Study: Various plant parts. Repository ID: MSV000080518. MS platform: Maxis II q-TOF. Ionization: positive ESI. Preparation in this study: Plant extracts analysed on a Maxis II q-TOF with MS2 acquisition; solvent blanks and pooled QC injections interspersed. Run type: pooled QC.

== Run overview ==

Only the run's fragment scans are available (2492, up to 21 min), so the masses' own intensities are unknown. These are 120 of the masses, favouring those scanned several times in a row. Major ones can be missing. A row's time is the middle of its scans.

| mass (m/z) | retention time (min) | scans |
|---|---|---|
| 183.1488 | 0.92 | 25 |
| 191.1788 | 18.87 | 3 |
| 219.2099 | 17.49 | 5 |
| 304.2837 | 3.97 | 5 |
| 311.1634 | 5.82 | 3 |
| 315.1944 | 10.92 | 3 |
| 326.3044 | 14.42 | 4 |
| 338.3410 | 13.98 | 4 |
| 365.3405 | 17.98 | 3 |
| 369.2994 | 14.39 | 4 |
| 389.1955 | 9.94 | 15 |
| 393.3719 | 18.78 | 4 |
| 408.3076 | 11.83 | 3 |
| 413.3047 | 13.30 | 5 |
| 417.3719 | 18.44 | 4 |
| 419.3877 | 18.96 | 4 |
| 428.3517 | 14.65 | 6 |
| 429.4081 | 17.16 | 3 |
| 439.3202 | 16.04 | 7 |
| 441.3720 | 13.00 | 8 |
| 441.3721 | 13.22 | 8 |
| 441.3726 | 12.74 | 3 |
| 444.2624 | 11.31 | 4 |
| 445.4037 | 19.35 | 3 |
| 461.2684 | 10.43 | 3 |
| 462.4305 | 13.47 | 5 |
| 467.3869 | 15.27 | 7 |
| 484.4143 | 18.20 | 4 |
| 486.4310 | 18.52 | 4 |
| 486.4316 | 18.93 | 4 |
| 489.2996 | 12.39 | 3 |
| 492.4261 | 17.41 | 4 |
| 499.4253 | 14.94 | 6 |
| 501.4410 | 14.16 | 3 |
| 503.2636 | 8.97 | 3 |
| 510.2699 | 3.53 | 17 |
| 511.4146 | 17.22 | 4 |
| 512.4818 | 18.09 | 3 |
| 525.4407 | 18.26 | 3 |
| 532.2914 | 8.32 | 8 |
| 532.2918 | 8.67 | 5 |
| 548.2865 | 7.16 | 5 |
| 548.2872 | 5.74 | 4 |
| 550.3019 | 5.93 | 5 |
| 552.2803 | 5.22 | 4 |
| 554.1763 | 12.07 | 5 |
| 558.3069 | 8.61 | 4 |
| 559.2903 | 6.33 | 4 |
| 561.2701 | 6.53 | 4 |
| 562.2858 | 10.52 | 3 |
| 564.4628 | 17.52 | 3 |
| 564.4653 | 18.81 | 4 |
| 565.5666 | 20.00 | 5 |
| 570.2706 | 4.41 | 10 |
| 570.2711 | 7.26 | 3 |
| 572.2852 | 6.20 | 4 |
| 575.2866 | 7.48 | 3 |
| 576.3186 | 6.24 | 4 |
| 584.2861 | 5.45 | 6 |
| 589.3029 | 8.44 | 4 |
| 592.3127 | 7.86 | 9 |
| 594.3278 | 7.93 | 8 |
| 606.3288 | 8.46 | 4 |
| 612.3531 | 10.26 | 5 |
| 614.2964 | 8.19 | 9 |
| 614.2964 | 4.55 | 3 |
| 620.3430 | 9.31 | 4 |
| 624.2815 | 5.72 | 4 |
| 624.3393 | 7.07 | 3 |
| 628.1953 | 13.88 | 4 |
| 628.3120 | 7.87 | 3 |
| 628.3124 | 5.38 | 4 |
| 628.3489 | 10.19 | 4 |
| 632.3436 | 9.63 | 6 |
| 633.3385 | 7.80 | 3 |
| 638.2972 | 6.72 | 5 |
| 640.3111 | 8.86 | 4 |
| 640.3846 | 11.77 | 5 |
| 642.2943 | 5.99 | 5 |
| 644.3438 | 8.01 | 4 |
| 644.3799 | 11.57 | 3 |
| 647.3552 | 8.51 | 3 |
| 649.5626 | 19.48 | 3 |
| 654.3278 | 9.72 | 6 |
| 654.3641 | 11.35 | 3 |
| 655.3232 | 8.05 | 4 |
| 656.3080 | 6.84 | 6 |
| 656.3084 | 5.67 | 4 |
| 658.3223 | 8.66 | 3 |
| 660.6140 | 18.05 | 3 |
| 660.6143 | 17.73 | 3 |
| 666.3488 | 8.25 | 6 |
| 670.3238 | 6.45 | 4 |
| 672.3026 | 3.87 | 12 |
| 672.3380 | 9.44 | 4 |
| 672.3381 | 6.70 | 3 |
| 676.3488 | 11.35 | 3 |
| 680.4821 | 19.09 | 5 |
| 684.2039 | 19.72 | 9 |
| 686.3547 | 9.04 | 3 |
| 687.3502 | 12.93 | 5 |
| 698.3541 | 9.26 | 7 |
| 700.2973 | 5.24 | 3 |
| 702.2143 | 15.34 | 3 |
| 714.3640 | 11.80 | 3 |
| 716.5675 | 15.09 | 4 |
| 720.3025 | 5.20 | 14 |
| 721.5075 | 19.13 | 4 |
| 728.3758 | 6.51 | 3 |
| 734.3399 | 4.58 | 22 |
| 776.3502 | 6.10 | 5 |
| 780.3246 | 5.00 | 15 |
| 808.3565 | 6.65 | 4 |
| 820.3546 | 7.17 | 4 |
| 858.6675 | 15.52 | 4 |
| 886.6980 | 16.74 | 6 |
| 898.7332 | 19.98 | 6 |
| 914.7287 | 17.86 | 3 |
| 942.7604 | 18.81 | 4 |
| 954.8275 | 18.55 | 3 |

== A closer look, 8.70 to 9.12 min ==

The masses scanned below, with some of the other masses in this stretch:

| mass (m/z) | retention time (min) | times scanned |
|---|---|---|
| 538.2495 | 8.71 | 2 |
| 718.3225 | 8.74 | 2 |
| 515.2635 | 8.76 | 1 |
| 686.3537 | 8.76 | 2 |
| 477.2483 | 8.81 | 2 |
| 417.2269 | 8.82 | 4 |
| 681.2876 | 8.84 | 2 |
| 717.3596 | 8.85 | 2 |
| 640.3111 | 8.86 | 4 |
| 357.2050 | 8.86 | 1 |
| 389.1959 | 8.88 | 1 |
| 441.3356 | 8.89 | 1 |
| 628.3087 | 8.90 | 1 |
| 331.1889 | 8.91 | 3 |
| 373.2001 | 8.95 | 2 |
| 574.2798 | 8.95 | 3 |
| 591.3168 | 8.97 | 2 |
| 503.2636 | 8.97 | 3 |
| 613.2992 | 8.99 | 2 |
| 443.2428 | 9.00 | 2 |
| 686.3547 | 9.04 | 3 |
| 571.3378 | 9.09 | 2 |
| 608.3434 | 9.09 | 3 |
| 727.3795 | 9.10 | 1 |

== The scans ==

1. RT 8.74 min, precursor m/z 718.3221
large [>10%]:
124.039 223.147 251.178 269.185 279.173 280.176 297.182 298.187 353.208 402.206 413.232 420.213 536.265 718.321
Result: Ion C40H48NO11+, likely [M+H]+ of C40H47NO11; structure open.
Annotated peaks: 718.321: C40H48NO11+ (precursor) | 536.265: C31H38NO7+ | 420.213: C26H30NO4+ | 413.232: C25H33O5+ | 402.206: C26H28NO3+ | 353.208: C23H29O3+ | 297.182: C20H25O2+ | 279.173: C20H23O+ | 251.178: C19H23+ | 223.147: C17H19+ | 124.039: C6H6NO2+

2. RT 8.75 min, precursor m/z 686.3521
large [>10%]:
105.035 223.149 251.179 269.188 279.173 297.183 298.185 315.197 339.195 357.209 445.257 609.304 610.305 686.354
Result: Ion C37H52NO11+, likely [M+NH4]+ of C37H48O11; structure open.
Annotated peaks: 686.354: C37H52NO11+ (precursor) | 609.304: C35H45O9+ | 445.257: C26H37O6+ | 339.195: C22H27O3+ | 315.197: C20H27O3+ | 297.183: C20H25O2+ | 279.173: C20H23O+ | 269.188: C19H25O+ | 251.179: C19H23+ | 223.149: C17H19+ | 105.035: C7H5O+

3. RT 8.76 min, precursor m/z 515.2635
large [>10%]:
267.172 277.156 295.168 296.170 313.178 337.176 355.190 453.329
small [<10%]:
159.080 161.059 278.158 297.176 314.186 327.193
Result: Ion C29H39O8+, likely [M+H]+ of C29H38O8; structure open.
Annotated peaks: 355.190: C22H27O4+ | 337.176: C22H25O3+ | 327.193: C21H27O3+ | 313.178: C20H25O3+ | 295.168: C20H23O2+ | 277.156: C20H21O+ | 267.172: C19H23O+ | 161.059: C10H9O2+ | 159.080: C11H11O+

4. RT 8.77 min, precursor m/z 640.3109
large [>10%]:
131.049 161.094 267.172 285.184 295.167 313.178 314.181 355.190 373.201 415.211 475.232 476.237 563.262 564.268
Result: Ion C35H46NO10+, likely [M+NH4]+ of C35H42O10; structure open.
Annotated peaks: 563.262: C33H39O8+ | 475.232: C26H35O8+ | 415.211: C24H31O6+ | 373.201: C22H29O5+ | 355.190: C22H27O4+ | 313.178: C20H25O3+ | 295.167: C20H23O2+ | 285.184: C19H25O2+ | 267.172: C19H23O+ | 161.094: C11H13O+ | 131.049: C9H7O+

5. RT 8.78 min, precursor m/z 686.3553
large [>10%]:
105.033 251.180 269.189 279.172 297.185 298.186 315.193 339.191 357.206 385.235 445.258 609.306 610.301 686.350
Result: Composition C37H52NO11+; not identified further.
Annotated peaks: 686.350: C37H52NO11+ (precursor) | 610.301: C34H44NO9+ | 609.306: C35H45O9+ | 445.258: C26H37O6+ | 385.235: C24H33O4+ | 357.206: C22H29O4+ | 339.191: C22H27O3+ | 315.193: C20H27O3+ | 297.185: C20H25O2+ | 279.172: C20H23O+ | 269.189: C19H25O+ | 251.180: C19H23+ | 105.033: C7H5O+

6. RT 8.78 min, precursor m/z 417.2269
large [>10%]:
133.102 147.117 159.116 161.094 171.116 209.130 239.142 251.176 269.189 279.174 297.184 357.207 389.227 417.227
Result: Composition C24H33O6+; not identified further.
Annotated peaks: 417.227: C24H33O6+ (precursor) | 389.227: C23H33O5+ | 357.207: C22H29O4+ | 297.184: C20H25O2+ | 279.174: C20H23O+ | 269.189: C19H25O+ | 239.142: C17H19O+ | 209.130: C16H17+ | 171.116: C13H15+ | 161.094: C11H13O+ | 159.116: C12H15+ | 147.117: C11H15+ | 133.102: C10H13+

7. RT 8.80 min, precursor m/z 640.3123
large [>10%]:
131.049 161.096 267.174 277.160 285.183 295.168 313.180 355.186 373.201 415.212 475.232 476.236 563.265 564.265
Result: Ion C35H46NO10+, likely [M+NH4]+ of C35H42O10; structure open.
Annotated peaks: 563.265: C33H39O8+ | 475.232: C26H35O8+ | 415.212: C24H31O6+ | 373.201: C22H29O5+ | 355.186: C22H27O4+ | 313.180: C20H25O3+ | 295.168: C20H23O2+ | 285.183: C19H25O2+ | 277.160: C20H21O+ | 267.174: C19H23O+ | 161.096: C11H13O+ | 131.049: C9H7O+

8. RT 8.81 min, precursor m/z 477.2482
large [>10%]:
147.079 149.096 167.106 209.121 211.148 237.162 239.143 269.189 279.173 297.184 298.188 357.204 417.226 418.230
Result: Ion C26H37O8+, likely [M+H]+ of C26H36O8; structure open. Likely class: Prenol lipids.
Annotated peaks: 417.226: C24H33O6+ | 357.204: C22H29O4+ | 297.184: C20H25O2+ | 279.173: C20H23O+ | 269.189: C19H25O+ | 239.143: C17H19O+ | 237.162: C18H21+ | 211.148: C16H19+ | 167.106: C10H15O2+ | 149.096: C10H13O+ | 147.079: C10H11O+

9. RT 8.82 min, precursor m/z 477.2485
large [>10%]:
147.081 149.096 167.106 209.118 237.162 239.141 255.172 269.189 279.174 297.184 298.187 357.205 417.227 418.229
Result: Ion C26H37O8+, likely [M+H]+ of C26H36O8; structure open. Likely class: Prenol lipids.
Annotated peaks: 417.227: C24H33O6+ | 357.205: C22H29O4+ | 297.184: C20H25O2+ | 279.174: C20H23O+ | 269.189: C19H25O+ | 255.172: C18H23O+ | 239.141: C17H19O+ | 237.162: C18H21+ | 209.118: C12H17O3+ | 167.106: C10H15O2+ | 149.096: C10H13O+ | 147.081: C10H11O+

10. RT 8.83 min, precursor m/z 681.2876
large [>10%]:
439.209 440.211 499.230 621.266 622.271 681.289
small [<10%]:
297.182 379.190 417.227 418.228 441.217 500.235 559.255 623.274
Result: Ion C35H46NaO12+, likely [M+Na]+ of C35H46O12; structure open.
Ranked candidates for C35H46O12 [M+Na]+: CC(=O)OC1CC(C)(O)CC2C1(OC(C)=O)CC1(C)C(OC(C)=O)C3C(OC(=O)c4ccccc4)C(C)CC3(O)C(OC(C)=O)C21C 7% | CC(=O)OC1C2C(OC(=O)c3ccccc3)C(C)CC2(O)C(OC(C)=O)C2(C)C3CC(C)(OC(C)=O)CC(O)C3(OC(C)=O)CC12C 4% | not listed 89%
Annotated peaks: 681.289: C35H46NaO12+ (precursor) | 621.266: C33H42NaO10+

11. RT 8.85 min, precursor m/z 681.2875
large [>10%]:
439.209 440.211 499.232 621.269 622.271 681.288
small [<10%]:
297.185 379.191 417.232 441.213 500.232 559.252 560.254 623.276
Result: Ion C35H46NaO12+, likely [M+Na]+ of C35H46O12; structure open.
Ranked candidates for C35H46O12 [M+Na]+: CC(=O)OC1CC(C)(O)CC2C1(OC(C)=O)CC1(C)C(OC(C)=O)C3C(OC(=O)c4ccccc4)C(C)CC3(O)C(OC(C)=O)C21C 7% | CC(=O)OC1C2C(OC(=O)c3ccccc3)C(C)CC2(O)C(OC(C)=O)C2(C)C3CC(C)(OC(C)=O)CC(O)C3(OC(C)=O)CC12C 4% | not listed 89%

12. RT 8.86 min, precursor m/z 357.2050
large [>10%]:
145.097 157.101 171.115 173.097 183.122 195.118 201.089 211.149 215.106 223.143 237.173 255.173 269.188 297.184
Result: Ion formula probably C22H29O4+.
Annotated peaks: 297.184: C20H25O2+ | 269.188: C19H25O+ | 255.173: C18H23O+ | 215.106: C14H15O2+ | 211.149: C16H19+ | 201.089: C13H13O2+ | 195.118: C15H15+ | 173.097: C12H13O+ | 171.115: C13H15+ | 157.101: C12H13+

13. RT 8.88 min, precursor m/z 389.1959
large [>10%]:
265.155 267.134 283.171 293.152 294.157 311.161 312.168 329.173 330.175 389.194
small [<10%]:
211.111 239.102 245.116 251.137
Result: Ion C22H29O6+, likely [M+H]+ of C22H28O6; structure open.
Annotated peaks: 389.194: C22H29O6+ (precursor) | 329.173: C20H25O4+ | 311.161: C20H23O3+ | 293.152: C20H21O2+ | 283.171: C19H23O2+ | 267.134: C18H19O2+ | 265.155: C19H21O+ | 245.116: C15H17O3+ | 211.111: C15H15O+

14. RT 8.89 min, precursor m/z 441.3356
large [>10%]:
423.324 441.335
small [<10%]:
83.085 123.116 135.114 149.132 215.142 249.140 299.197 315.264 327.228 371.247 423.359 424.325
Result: Ion formula probably C29H45O3+.

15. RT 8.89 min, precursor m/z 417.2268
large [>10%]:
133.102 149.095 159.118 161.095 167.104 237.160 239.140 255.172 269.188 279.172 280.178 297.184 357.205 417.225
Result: Composition C24H33O6+; not identified further. A better scan would help confirm this.
Annotated peaks: 417.225: C24H33O6+ (precursor) | 357.205: C22H29O4+ | 297.184: C20H25O2+ | 279.172: C20H23O+ | 269.188: C19H25O+ | 255.172: C18H23O+ | 239.140: C17H19O+ | 161.095: C11H13O+ | 159.118: C12H15+ | 149.095: C10H13O+ | 133.102: C10H13+

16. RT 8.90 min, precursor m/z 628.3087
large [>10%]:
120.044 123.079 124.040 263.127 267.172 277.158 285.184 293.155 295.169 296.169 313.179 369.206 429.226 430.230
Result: Ion formula probably C34H46NO10+. A better scan would help confirm this.
Annotated peaks: 429.226: C25H33O6+ | 369.206: C23H29O4+ | 313.179: C20H25O3+ | 296.169: C12H26NO7+ | 295.169: C20H23O2+ | 293.155: C20H21O2+ | 285.184: C19H25O2+ | 277.158: C20H21O+ | 267.172: C19H23O+ | 263.127: C15H19O4+ | 123.079: C8H11O+

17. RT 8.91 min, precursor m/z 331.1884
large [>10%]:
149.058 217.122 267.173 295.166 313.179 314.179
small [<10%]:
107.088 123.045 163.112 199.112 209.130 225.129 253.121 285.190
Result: Ion formula probably C20H27O4+.
Annotated peaks: 313.179: C20H25O3+ | 295.166: C20H23O2+ | 267.173: C19H23O+ | 253.121: C17H17O2+ | 225.129: C16H17O+ | 217.122: C14H17O2+ | 209.130: C16H17+ | 199.112: C14H15O+ | 163.112: C11H15O+ | 149.058: C9H9O2+ | 123.045: C7H7O2+

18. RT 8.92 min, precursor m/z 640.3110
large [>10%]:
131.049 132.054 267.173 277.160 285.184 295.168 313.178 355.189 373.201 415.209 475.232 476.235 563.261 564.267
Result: Ion C35H46NO10+, likely [M+NH4]+ of C35H42O10; structure open.
Annotated peaks: 563.261: C33H39O8+ | 475.232: C26H35O8+ | 415.209: C24H31O6+ | 373.201: C22H29O5+ | 355.189: C22H27O4+ | 313.178: C20H25O3+ | 295.168: C20H23O2+ | 285.184: C19H25O2+ | 277.160: C20H21O+ | 267.173: C19H23O+ | 131.049: C9H7O+

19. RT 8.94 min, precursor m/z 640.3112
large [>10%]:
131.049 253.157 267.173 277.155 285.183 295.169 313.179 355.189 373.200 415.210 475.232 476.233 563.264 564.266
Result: Ion C35H46NO10+, likely [M+NH4]+ of C35H42O10; structure open.
Annotated peaks: 563.264: C33H39O8+ | 475.232: C26H35O8+ | 415.210: C24H31O6+ | 373.200: C22H29O5+ | 355.189: C22H27O4+ | 313.179: C20H25O3+ | 295.169: C20H23O2+ | 285.183: C19H25O2+ | 277.155: C20H21O+ | 267.173: C19H23O+ | 253.157: C18H21O+ | 131.049: C9H7O+

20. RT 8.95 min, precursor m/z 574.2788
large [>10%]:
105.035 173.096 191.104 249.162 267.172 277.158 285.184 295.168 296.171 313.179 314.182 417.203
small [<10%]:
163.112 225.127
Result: [M+NH4]+ of C34H36O7; a weak lead is Ingenol 3,20-dibenzoate, CC1=CC23C(=O)C(C=C(COC(=O)c4ccccc4)C(O)C2(O)C1OC(=O)c1ccccc1)C1C(CC3C)C1(C)C or something close to it. Likely class: Prenol lipids.
Ranked candidates for C34H36O7 [M+NH4]+: Ingenol 3,20-dibenzoate, CC1=CC23C(=O)C(C=C(COC(=O)c4ccccc4)C(O)C2(O)C1OC(=O)c1ccccc1)C1C(CC3C)C1(C)C 11% | not listed 89%
Annotated peaks: 417.203: C27H29O4+ | 313.179: C20H25O3+ | 295.168: C20H23O2+ | 285.184: C19H25O2+ | 277.158: C20H21O+ | 267.172: C19H23O+ | 249.162: C19H21+ | 225.127: C16H17O+ | 191.104: C12H15O2+ | 173.096: C12H13O+ | 163.112: C11H15O+ | 105.035: C7H5O+

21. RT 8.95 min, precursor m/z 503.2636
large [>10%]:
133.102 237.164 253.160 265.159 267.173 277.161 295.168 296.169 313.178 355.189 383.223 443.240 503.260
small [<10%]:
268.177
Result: Composition C28H39O8+; not identified further.
Annotated peaks: 503.260: C28H39O8+ (precursor) | 443.240: C26H35O6+ | 383.223: C24H31O4+ | 355.189: C22H27O4+ | 313.178: C20H25O3+ | 295.168: C20H23O2+ | 267.173: C19H23O+ | 265.159: C19H21O+ | 253.160: C18H21O+ | 237.164: C18H21+ | 133.102: C10H13+

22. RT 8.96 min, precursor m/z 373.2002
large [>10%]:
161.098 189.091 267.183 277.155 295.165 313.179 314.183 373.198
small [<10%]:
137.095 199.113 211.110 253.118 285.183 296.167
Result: Composition C22H29O5+; not identified further.
Annotated peaks: 373.198: C22H29O5+ (precursor) | 313.179: C20H25O3+ | 295.165: C20H23O2+ | 285.183: C19H25O2+ | 211.110: C15H15O+ | 199.113: C14H15O+ | 189.091: C12H13O2+ | 137.095: C9H13O+

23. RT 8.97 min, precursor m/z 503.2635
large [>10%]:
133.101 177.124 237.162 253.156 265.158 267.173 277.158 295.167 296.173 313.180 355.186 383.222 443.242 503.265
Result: Composition C28H39O8+; not identified further. Likely class: Prenol lipids.
Annotated peaks: 503.265: C28H39O8+ (precursor) | 443.242: C26H35O6+ | 383.222: C24H31O4+ | 355.186: C22H27O4+ | 313.180: C20H25O3+ | 295.167: C20H23O2+ | 277.158: C20H21O+ | 267.173: C19H23O+ | 265.158: C19H21O+ | 253.156: C18H21O+ | 237.162: C18H21+ | 133.101: C10H13+

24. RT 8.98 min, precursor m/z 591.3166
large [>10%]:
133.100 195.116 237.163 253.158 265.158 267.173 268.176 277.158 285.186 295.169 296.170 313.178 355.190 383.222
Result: Ion C32H47O10+, likely [M+H]+ of C32H46O10; structure open.
Annotated peaks: 383.222: C24H31O4+ | 355.190: C22H27O4+ | 313.178: C20H25O3+ | 295.169: C20H23O2+ | 285.186: C19H25O2+ | 277.158: C20H21O+ | 267.173: C19H23O+ | 265.158: C19H21O+ | 253.158: C18H21O+ | 237.163: C18H21+ | 195.116: C15H15+ | 133.100: C10H13+

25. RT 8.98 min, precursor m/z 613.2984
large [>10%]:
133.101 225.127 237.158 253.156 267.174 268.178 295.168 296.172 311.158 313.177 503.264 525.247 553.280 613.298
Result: Comes out with scan 24, and the two masses fit one molecule, C32H46O10, as [M+H]+ there and [M+Na]+ here. The ion is then C32H46NaO10+.
Annotated peaks: 613.298: C32H46NaO10+ (precursor) | 311.158: C18H24NaO3+ | 225.127: C16H17O+ | 133.101: C10H13+

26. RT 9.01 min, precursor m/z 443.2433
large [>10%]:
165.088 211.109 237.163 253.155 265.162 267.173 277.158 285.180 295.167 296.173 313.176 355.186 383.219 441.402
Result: Composition C26H35O6+; not identified further.
Annotated peaks: 383.219: C24H31O4+ | 355.186: C22H27O4+ | 313.176: C20H25O3+ | 295.167: C20H23O2+ | 277.158: C20H21O+ | 267.173: C19H23O+ | 265.162: C12H25O6+ | 237.163: C18H21+

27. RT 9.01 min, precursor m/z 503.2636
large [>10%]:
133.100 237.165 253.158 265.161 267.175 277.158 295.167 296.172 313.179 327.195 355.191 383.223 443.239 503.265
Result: Composition C28H39O8+; not identified further.
Annotated peaks: 503.265: C28H39O8+ (precursor) | 443.239: C26H35O6+ | 383.223: C24H31O4+ | 355.191: C22H27O4+ | 327.195: C21H27O3+ | 313.179: C20H25O3+ | 295.167: C20H23O2+ | 277.158: C20H21O+ | 267.175: C19H23O+ | 265.161: C19H21O+ | 253.158: C18H21O+ | 237.165: C18H21+ | 133.100: C10H13+

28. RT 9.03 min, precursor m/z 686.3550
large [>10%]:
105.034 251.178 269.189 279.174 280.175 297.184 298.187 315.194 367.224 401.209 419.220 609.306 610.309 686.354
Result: Ion C37H52NO11+, likely [M+NH4]+ of C37H48O11; structure open.
Annotated peaks: 686.354: C37H52NO11+ (precursor) | 609.306: C35H45O9+ | 419.220: C27H31O4+ | 401.209: C27H29O3+ | 367.224: C24H31O3+ | 315.194: C20H27O3+ | 297.184: C20H25O2+ | 279.174: C20H23O+ | 269.189: C19H25O+ | 251.178: C19H23+ | 105.034: C7H5O+

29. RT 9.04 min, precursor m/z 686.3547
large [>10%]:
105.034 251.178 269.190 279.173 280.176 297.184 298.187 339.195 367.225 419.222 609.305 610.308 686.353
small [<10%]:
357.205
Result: Ion C37H52NO11+, likely [M+NH4]+ of C37H48O11; structure open.
Annotated peaks: 686.353: C37H52NO11+ (precursor) | 609.305: C35H45O9+ | 419.222: C27H31O4+ | 367.225: C24H31O3+ | 357.205: C22H29O4+ | 339.195: C22H27O3+ | 297.184: C20H25O2+ | 279.173: C20H23O+ | 269.190: C19H25O+ | 251.178: C19H23+ | 105.034: C7H5O+

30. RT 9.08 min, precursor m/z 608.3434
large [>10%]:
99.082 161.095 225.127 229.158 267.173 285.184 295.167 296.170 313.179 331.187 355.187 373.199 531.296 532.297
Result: Ion C32H50NO10+, likely [M+NH4]+ of C32H46O10; structure open. Likely class: Prenol lipids.
Annotated peaks: 531.296: C30H43O8+ | 373.199: C22H29O5+ | 355.187: C22H27O4+ | 331.187: C20H27O4+ | 313.179: C20H25O3+ | 295.167: C20H23O2+ | 285.184: C19H25O2+ | 267.173: C19H23O+ | 229.158: C16H21O+ | 225.127: C16H17O+ | 161.095: C11H13O+ | 99.082: C6H11O+

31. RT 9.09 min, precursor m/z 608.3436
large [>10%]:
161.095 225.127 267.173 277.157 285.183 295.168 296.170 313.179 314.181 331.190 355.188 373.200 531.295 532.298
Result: Ion C32H50NO10+, likely [M+NH4]+ of C32H46O10; structure open. Likely class: Prenol lipids.
Annotated peaks: 531.295: C30H43O8+ | 373.200: C22H29O5+ | 355.188: C22H27O4+ | 331.190: C20H27O4+ | 313.179: C20H25O3+ | 295.168: C20H23O2+ | 285.183: C19H25O2+ | 277.157: C20H21O+ | 267.173: C19H23O+ | 225.127: C16H17O+ | 161.095: C11H13O+

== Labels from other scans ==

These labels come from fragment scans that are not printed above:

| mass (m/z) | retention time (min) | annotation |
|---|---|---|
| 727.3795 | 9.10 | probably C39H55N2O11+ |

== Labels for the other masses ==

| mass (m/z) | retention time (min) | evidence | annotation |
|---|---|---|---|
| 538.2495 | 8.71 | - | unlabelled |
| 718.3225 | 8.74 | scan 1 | probably C40H47NO11 [M+H]+ |
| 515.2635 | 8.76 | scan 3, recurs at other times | probably C29H38O8 [M+H]+ (perhaps background, or a peak's tail) |
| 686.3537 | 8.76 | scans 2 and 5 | probably C37H48O11 [M+NH4]+ |
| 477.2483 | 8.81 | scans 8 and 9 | probably C26H36O8 [M+H]+ |
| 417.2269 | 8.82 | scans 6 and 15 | C24H33O6+ |
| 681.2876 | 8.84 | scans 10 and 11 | probably C35H46O12 [M+Na]+ |
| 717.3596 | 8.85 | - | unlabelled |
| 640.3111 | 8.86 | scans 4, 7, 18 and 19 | probably C35H42O10 [M+NH4]+ |
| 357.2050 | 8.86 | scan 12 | tentatively C22H29O4+ |
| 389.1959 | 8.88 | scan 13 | probably C22H28O6 [M+H]+ |
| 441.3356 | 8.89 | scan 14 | tentatively C29H45O3+ |
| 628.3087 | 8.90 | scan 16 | tentatively C34H46NO10+ |
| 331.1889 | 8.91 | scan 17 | tentatively C20H27O4+ |
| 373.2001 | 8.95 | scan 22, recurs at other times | C22H29O5+ (perhaps background, or a peak's tail) |
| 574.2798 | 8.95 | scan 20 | tentatively Ingenol 3,20-dibenzoate or an isomer, C34H36O7 [M+NH4]+ |
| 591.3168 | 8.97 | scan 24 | probably C32H46O10 [M+H]+ |
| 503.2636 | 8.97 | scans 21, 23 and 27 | C28H39O8+ |
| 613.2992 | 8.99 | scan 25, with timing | probably [M+Na]+ of the molecule that gives 591.3168 (C32H46O10) |
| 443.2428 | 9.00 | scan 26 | C26H35O6+ |
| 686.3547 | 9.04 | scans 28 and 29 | probably C37H48O11 [M+NH4]+ |
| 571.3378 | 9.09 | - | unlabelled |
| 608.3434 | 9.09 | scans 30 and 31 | probably C32H46O10 [M+NH4]+ |

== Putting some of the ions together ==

- At 8.97 min, 2 masses probably come from one molecule, C32H46O10: 591.3168 [M+H]+ and 613.2992 [M+Na]+.